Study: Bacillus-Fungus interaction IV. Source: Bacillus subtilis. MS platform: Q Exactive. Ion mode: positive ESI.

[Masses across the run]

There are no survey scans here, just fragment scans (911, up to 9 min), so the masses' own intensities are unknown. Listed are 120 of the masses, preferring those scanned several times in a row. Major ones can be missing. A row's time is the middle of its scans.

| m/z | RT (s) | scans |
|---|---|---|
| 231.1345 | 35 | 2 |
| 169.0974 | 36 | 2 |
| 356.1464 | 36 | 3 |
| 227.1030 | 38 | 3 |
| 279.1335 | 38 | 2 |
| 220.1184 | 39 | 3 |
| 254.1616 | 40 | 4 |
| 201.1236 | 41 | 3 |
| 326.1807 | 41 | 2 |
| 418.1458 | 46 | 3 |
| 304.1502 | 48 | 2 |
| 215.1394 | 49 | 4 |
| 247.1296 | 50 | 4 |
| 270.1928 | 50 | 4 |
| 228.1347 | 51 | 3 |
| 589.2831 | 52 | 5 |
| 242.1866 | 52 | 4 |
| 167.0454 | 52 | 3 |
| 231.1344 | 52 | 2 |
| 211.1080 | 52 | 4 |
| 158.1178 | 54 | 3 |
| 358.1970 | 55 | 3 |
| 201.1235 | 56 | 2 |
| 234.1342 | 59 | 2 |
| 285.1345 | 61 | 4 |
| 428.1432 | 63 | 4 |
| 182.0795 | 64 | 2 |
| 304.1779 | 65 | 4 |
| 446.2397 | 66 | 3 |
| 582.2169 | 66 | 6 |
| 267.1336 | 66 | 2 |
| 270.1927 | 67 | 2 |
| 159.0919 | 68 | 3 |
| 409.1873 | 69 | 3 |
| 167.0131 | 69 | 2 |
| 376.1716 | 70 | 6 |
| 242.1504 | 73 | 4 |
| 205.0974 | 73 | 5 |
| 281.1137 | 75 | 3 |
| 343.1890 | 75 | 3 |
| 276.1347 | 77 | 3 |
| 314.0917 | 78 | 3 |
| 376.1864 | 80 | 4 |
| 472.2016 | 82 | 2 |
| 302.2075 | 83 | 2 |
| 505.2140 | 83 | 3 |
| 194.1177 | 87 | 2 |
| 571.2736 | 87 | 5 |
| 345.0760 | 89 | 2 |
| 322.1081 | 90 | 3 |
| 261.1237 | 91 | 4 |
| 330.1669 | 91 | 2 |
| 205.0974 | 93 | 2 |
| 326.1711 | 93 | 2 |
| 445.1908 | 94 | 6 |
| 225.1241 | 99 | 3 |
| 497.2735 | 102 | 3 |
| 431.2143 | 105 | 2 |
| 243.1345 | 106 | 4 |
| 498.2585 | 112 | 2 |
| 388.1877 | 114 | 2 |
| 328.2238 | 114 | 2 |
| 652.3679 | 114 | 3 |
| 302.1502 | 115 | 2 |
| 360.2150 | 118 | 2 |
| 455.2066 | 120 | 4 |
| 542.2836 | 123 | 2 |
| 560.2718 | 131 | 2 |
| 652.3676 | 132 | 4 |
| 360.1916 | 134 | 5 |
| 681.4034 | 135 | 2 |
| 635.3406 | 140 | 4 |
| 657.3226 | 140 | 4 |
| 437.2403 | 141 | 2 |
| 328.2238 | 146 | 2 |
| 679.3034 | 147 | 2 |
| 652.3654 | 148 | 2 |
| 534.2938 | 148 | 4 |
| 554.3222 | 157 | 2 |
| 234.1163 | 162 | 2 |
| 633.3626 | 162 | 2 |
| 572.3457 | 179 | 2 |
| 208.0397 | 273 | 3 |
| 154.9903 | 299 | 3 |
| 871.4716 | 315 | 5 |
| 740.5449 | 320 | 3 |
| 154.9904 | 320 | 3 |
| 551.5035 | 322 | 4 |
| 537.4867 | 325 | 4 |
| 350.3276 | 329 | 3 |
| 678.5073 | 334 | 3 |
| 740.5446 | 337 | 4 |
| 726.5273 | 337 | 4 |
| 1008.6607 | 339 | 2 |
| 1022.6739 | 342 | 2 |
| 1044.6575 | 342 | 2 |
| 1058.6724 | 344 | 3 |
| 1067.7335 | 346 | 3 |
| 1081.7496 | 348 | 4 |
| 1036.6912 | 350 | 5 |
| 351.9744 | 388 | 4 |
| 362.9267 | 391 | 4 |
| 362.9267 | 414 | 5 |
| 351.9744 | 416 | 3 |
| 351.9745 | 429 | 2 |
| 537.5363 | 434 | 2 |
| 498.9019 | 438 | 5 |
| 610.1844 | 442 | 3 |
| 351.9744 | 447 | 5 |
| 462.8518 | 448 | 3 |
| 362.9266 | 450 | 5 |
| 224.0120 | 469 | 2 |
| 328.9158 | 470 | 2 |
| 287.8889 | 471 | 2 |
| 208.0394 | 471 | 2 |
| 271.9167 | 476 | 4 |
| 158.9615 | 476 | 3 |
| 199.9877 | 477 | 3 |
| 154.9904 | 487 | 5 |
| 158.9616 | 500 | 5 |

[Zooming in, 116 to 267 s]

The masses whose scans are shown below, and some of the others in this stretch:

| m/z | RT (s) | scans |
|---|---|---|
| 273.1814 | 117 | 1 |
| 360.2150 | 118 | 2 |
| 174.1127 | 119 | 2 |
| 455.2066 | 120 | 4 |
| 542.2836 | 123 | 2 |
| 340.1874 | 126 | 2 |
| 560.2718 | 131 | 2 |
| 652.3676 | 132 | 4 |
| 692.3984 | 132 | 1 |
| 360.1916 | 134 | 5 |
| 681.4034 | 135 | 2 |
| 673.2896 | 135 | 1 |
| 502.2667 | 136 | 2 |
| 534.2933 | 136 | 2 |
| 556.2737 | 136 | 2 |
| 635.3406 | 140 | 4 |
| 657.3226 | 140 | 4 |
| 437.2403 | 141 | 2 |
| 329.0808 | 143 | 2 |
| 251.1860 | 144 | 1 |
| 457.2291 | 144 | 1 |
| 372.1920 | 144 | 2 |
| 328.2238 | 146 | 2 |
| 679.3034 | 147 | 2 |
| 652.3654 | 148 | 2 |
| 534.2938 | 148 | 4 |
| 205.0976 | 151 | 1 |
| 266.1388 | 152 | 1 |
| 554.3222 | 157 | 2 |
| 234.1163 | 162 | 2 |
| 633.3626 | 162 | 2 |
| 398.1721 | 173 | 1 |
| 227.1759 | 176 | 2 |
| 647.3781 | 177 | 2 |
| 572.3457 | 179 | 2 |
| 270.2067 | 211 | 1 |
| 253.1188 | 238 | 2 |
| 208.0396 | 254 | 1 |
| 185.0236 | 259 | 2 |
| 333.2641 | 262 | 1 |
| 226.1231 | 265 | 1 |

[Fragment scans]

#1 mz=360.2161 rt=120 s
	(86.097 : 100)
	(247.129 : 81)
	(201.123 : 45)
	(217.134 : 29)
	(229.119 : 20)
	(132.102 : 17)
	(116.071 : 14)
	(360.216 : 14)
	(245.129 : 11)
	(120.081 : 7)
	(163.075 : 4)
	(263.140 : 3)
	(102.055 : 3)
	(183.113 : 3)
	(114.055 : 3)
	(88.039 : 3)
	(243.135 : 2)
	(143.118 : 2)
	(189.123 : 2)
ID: Likely formula C16H29N3O6 ([M+H]+, ion C16H30N3O6+). Estimated probability 0.71.
Peak assignments:
360.216: precursor
247.129: C10H19N2O5+
245.129: C14H17N2O2+
229.119: C10H17N2O4+
217.134: C13H17N2O+
201.123: C9H17N2O3+
132.102: C6H14NO2+
120.081: C8H10N+
116.071: C5H10NO2+
86.097: C5H12N+
Chance of each structure for C16H29N3O6 [M+H]+:
Leu-Asp-Leu, CC(C)CC(N)C(=O)NC(CC(=O)O)C(=O)NC(CC(C)C)C(=O)O, p=5%
Leu-Asp-Ile, CCC(C)C(NC(=O)C(CC(=O)O)NC(=O)C(N)CC(C)C)C(=O)O, p=4%
Ile-Asp-Leu, CCC(C)C(N)C(=O)NC(CC(=O)O)C(=O)NC(CC(C)C)C(=O)O, p=3%
none of these, p=88%

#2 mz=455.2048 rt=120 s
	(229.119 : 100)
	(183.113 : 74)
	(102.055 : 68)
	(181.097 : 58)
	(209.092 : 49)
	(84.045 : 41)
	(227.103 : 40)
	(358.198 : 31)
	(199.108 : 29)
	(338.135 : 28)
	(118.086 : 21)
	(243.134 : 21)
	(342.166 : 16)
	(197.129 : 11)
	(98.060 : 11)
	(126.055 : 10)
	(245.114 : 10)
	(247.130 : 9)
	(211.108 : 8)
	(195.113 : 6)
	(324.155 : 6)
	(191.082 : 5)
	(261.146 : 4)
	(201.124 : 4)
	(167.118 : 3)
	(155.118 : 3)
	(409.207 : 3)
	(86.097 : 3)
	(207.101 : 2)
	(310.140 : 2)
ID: Fragments with one fitting formula: 126.055 C6H8NO2+, 118.086 C5H12NO2+, 102.055 C4H8NO2+, 98.060 C5H8NO+, 84.045 C4H6NO+.

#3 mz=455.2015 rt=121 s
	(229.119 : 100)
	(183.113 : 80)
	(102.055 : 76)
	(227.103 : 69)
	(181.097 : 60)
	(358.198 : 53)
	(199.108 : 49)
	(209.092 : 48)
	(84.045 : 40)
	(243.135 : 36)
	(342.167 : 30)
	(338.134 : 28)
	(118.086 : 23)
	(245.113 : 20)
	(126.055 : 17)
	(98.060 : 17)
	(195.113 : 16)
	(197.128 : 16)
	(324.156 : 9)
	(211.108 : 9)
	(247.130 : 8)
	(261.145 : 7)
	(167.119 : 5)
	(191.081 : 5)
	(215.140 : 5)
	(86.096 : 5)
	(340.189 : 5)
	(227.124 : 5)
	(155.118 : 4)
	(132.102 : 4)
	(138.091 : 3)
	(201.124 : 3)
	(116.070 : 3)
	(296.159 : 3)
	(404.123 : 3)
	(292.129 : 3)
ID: Fragments with one fitting formula: 126.055 C6H8NO2+, 118.086 C5H12NO2+, 102.055 C4H8NO2+, 98.060 C5H8NO+, 84.045 C4H6NO+.

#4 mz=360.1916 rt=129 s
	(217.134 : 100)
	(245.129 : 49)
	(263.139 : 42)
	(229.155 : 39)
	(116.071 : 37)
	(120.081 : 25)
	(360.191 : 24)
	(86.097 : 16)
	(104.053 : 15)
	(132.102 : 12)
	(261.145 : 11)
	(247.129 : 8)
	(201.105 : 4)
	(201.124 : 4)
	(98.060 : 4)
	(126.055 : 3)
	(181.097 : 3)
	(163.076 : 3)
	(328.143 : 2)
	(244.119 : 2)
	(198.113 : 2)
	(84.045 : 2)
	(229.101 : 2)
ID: [M+H]+ of C19H25N3O4; probably Pro-Phe-Pro, O=C(NC(Cc1ccccc1)C(=O)N1CCCC1C(=O)O)C1CCCN1 or a near isomer. Estimated probability 0.74.
Peak assignments:
360.191: precursor
263.139: C14H19N2O3+ (C5H7NO lost)
245.129: C14H17N2O2+
229.155: C11H21N2O3+
217.134: C13H17N2O+
132.102: C6H14NO2+
120.081: C8H10N+
116.071: C5H10NO2+
86.097: C5H12N+

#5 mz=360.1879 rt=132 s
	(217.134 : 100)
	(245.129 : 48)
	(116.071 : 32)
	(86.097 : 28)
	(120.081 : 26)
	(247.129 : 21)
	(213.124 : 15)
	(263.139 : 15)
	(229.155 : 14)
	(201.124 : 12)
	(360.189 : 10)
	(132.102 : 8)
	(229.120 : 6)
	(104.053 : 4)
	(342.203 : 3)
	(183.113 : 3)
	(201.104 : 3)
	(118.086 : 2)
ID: Fragments with one fitting formula: 132.102 C6H14NO2+, 120.081 C8H10N+, 116.071 C5H10NO2+, 86.097 C5H12N+.

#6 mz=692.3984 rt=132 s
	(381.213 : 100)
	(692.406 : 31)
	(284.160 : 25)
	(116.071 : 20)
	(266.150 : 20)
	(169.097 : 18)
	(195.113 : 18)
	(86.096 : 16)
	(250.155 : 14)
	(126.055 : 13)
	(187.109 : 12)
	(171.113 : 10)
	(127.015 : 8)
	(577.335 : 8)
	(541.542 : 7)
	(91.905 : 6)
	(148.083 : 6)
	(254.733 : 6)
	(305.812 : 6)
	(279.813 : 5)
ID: Fragments with one fitting formula: 171.113 C8H15N2O2+, 169.097 C8H13N2O2+, 126.055 C6H8NO2+, 116.071 C5H10NO2+, 86.096 C5H12N+.

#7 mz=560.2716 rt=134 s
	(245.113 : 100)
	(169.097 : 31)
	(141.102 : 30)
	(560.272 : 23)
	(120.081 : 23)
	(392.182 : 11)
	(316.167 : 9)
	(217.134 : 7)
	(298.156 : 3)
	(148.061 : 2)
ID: [M+H]+ of C27H37N5O8; probably CC(N)C(=O)N1CCCC1C(=O)NC(Cc1ccccc1)C(=O)N1CCCC1C(=O)NC(CCC(=O)O)C(=O)O or a near isomer. Estimated probability 0.77. Likely class: Polypeptides.
Peak assignments:
560.272: precursor
392.182: C19H26N3O6+
245.113: C10H17N2O5+
217.134: C13H17N2O+
169.097: C8H13N2O2+
141.102: C7H13N2O+
120.081: C8H10N+

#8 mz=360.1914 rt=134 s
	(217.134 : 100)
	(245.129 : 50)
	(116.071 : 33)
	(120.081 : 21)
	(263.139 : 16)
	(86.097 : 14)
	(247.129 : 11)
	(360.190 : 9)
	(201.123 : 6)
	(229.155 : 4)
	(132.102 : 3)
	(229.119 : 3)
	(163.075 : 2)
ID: [M+H]+ of C19H25N3O4; probably Pro-Phe-Pro, O=C(NC(Cc1ccccc1)C(=O)N1CCCC1C(=O)O)C1CCCN1 or a near isomer. Estimated probability 0.75. Likely class: Polypeptides.
Peak assignments:
360.190: precursor
263.139: C14H19N2O3+ (C5H7NO lost)
245.129: C14H17N2O2+
217.134: C13H17N2O+
201.123: C9H17N2O3+
120.081: C8H10N+
116.071: C5H10NO2+
86.097: C5H12N+

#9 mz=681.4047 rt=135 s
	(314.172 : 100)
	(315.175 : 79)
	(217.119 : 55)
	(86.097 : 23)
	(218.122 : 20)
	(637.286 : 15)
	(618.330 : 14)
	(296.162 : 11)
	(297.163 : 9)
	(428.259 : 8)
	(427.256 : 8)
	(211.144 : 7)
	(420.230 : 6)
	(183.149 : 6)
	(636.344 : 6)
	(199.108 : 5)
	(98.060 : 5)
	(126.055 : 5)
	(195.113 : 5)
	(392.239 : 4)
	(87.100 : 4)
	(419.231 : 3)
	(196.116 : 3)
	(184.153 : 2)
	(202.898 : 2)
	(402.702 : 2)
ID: Fragments with one fitting formula: 126.055 C6H8NO2+, 98.060 C5H8NO+, 86.097 C5H12N+.

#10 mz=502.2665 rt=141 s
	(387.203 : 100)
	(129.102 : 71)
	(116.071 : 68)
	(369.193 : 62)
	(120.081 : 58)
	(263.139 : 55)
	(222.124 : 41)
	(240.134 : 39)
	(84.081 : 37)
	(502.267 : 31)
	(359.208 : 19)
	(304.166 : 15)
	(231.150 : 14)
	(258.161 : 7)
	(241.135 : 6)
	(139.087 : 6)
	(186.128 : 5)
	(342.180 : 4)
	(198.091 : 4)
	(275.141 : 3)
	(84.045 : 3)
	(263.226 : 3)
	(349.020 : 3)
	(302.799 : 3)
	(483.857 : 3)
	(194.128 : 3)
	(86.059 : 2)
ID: Likely formula C25H35N5O6 ([M+H]+, ion C25H36N5O6+). Estimated probability 0.94.
Peak assignments:
502.267: precursor
387.203: C20H27N4O4+
369.193: C20H25N4O3+
359.208: C19H27N4O3+
304.166: C16H22N3O3+
263.139: C14H19N2O3+
258.161: C15H20N3O+
241.135: C15H17N2O+
240.134: C11H18N3O3+
231.150: C14H19N2O+
222.124: C11H16N3O2+
198.091: C13H12NO+
186.128: C13H16N+
139.087: C7H11N2O+
129.102: C6H13N2O+
120.081: C8H10N+
116.071: C5H10NO2+
84.081: C5H10N+
Chance of each structure for C25H35N5O6 [M+H]+:
NCCCCC(NC(=O)C1CCC(=O)N1)C(=O)NC(Cc1ccccc1)C(=O)N1CCCC1C(=O)O (in silico), p=20%
none of these, p=80%

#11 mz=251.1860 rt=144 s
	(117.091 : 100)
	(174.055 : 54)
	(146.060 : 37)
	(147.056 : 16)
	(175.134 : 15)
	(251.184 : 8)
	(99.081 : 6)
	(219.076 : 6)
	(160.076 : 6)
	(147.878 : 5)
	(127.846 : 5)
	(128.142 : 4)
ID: Likely formula C12H26O5 ([M+H]+, ion C12H27O5+). Estimated probability 0.95. Likely class: Organooxygen compounds.
Peak assignments:
251.184: precursor
175.134: C9H19O3+ (C3H8O2 lost)
117.091: C6H13O2+
99.081: C6H11O+

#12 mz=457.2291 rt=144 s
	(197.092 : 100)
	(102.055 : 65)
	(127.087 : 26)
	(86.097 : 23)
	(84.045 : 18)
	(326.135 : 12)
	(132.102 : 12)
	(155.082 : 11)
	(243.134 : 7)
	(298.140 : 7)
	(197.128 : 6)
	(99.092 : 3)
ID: Likely formula C20H32N4O8 ([M+H]+, ion C20H33N4O8+). Estimated probability 0.91.
Peak assignments:
326.135: C14H20N3O6+
298.140: C13H20N3O5+
243.134: C11H19N2O4+
197.128: C10H17N2O2+
197.092: C9H13N2O3+
155.082: C7H11N2O2+
132.102: C6H14NO2+
127.087: C6H11N2O+
102.055: C4H8NO2+
86.097: C5H12N+
84.045: C4H6NO+

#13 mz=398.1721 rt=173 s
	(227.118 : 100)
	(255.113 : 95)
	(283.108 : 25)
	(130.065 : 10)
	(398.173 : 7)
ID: Likely formula C21H23N3O5 ([M+H]+, ion C21H24N3O5+). Estimated probability 0.82.
Peak assignments:
398.173: precursor
283.108: C16H15N2O3+
255.113: C15H15N2O2+
227.118: C14H15N2O+
130.065: C9H8N+
Chance of each structure for C21H23N3O5 [M+H]+:
O=C(Cc1c[nH]c2ccccc12)C(=O)N1CCCC1C(=O)N1CCCC1C(=O)O (in silico), p=21%
none of these, p=79%

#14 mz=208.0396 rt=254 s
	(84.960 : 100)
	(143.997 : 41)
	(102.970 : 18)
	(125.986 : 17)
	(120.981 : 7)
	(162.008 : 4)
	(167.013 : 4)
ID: Reads as calcium adduct ion (CaC7H10N3O2+). Estimated probability 0.80.

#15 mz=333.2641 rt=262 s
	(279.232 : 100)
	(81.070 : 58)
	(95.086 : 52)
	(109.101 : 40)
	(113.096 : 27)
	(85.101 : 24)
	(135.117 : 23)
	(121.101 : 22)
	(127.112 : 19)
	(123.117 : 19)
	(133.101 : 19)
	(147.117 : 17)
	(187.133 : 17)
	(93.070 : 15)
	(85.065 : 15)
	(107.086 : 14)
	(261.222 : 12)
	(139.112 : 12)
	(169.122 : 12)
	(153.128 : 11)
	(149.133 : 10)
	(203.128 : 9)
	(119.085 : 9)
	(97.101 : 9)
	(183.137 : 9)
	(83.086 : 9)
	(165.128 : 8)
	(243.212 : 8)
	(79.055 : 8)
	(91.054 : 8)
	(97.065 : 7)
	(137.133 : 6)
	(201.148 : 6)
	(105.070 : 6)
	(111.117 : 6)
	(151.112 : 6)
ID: Likely formula C18H36O5 ([M+H]+, ion C18H37O5+). Estimated probability 1.00.
Peak assignments:
279.232: C18H31O2+ (3 H2O lost)
261.222: C18H29O+
243.212: C18H27+
203.128: C10H19O4+
201.148: C11H21O3+
187.133: C10H19O3+
183.137: C11H19O2+
169.122: C10H17O2+
165.128: C11H17O+
153.128: C10H17O+
151.112: C10H15O+
149.133: C11H17+
147.117: C11H15+
139.112: C9H15O+
137.133: C10H17+
135.117: C10H15+
133.101: C10H13+
127.112: C8H15O+
123.117: C9H15+
121.101: C9H13+
119.085: C9H11+
113.096: C7H13O+
111.117: C8H15+
109.101: C8H13+
107.086: C8H11+
105.070: C8H9+
97.101: C7H13+
97.065: C6H9O+
95.086: C7H11+
93.070: C7H9+
91.054: C7H7+
85.101: C6H13+
85.065: C5H9O+
83.086: C6H11+
81.070: C6H9+
79.055: C6H7+
Chance of each structure for C18H36O5 [M+H]+:
9,11,12-trihydroxyoctadecanoic acid, CCCCCCC(O)C(O)CC(O)CCCCCCCC(=O)O, p=9%
10,11,12-trihydroxyoctadecanoic acid, CCCCCCC(O)C(O)C(O)CCCCCCCCC(=O)O, p=6%
9,10,12-trihydroxyoctadecanoic acid, CCCCCCC(O)CC(O)C(O)CCCCCCCC(=O)O, p=5%
none of these, p=80%

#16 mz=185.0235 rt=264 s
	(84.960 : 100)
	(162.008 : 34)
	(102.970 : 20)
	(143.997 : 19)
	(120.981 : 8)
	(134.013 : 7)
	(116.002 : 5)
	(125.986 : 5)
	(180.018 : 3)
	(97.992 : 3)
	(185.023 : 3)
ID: Reads as calcium adduct ion (CaC5H9N2O3+). Estimated probability 0.93.

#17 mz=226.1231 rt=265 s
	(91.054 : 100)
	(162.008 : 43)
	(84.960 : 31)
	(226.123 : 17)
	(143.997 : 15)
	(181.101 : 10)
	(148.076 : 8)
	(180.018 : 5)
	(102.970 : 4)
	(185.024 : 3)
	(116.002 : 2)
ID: Best ion formula, uncertain: C15H16NO+. Estimated probability 0.82.
Peak assignments:
226.123: precursor
181.101: C14H13+ (CH3NO lost)
148.076: C9H10NO+ (C6H6 lost)
91.054: C7H7+

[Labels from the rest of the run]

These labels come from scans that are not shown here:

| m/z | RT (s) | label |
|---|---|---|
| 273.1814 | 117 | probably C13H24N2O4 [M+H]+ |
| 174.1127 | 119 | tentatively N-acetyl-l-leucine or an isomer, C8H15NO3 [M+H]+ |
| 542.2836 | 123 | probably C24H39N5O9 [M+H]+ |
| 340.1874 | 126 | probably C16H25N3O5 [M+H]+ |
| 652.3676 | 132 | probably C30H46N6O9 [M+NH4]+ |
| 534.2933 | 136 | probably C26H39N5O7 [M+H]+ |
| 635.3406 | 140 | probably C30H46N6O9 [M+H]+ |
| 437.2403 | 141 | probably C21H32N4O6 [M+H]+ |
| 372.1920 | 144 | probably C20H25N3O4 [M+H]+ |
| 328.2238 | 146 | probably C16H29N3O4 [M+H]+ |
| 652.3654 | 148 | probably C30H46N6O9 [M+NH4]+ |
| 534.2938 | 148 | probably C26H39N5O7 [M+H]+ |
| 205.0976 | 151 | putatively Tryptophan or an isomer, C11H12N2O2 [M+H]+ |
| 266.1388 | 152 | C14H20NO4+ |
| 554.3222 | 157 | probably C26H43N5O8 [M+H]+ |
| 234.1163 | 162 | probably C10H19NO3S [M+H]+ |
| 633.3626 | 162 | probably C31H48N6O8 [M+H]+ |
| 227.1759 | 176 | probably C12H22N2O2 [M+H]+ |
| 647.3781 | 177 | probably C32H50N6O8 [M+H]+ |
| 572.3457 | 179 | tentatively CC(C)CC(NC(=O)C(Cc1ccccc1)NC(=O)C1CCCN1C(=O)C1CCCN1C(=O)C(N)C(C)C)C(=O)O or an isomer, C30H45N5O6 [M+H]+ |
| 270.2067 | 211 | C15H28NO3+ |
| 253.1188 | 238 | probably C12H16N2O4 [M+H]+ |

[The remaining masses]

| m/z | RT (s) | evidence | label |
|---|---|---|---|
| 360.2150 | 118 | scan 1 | probably C16H29N3O6 [M+H]+ |
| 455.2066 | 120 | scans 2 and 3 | unassigned |
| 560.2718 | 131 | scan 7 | likely CC(N)C(=O)N1CCCC1C(=O)NC(Cc1ccccc1)C(=O)N1CCCC1C(=O)NC(CCC(=O)O)C(=O)O or an isomer, C27H37N5O8 [M+H]+ |
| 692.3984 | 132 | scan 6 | unassigned |
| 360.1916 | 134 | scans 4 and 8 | likely Pro-Phe-Pro or an isomer, C19H25N3O4 [M+H]+ |
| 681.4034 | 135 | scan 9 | unassigned |
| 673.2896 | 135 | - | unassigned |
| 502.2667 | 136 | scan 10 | probably C25H35N5O6 [M+H]+ |
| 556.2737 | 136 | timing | probably [M+Na]+ of the molecule that gives 534.2933 (C26H39N5O7) |
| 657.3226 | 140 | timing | probably [M+Na]+ of the molecule that gives 635.3406 (C30H46N6O9) |
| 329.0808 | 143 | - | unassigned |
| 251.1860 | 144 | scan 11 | probably C12H26O5 [M+H]+ |
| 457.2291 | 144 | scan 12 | probably C20H32N4O8 [M+H]+ |
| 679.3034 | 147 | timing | probably [M+2Na-H]+ of the molecule that gives 652.3654 (C30H46N6O9) |
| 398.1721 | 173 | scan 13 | probably C21H23N3O5 [M+H]+ |
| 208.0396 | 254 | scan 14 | probably a calcium adduct ion |
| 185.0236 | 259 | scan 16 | probably a calcium adduct ion |
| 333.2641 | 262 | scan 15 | probably C18H36O5 [M+H]+ |
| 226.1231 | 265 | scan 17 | tentatively C15H16NO+ |

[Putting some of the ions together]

- At 136 s, 2 masses probably come from one molecule, C26H39N5O7: 534.2933 [M+H]+ and 556.2737 [M+Na]+.
- At 140 s, 2 masses probably come from one molecule, C30H46N6O9: 635.3406 [M+H]+ and 657.3226 [M+Na]+.
- At 148 s, 2 masses probably come from one molecule, C30H46N6O9: 652.3654 [M+NH4]+ and 679.3034 [M+2Na-H]+.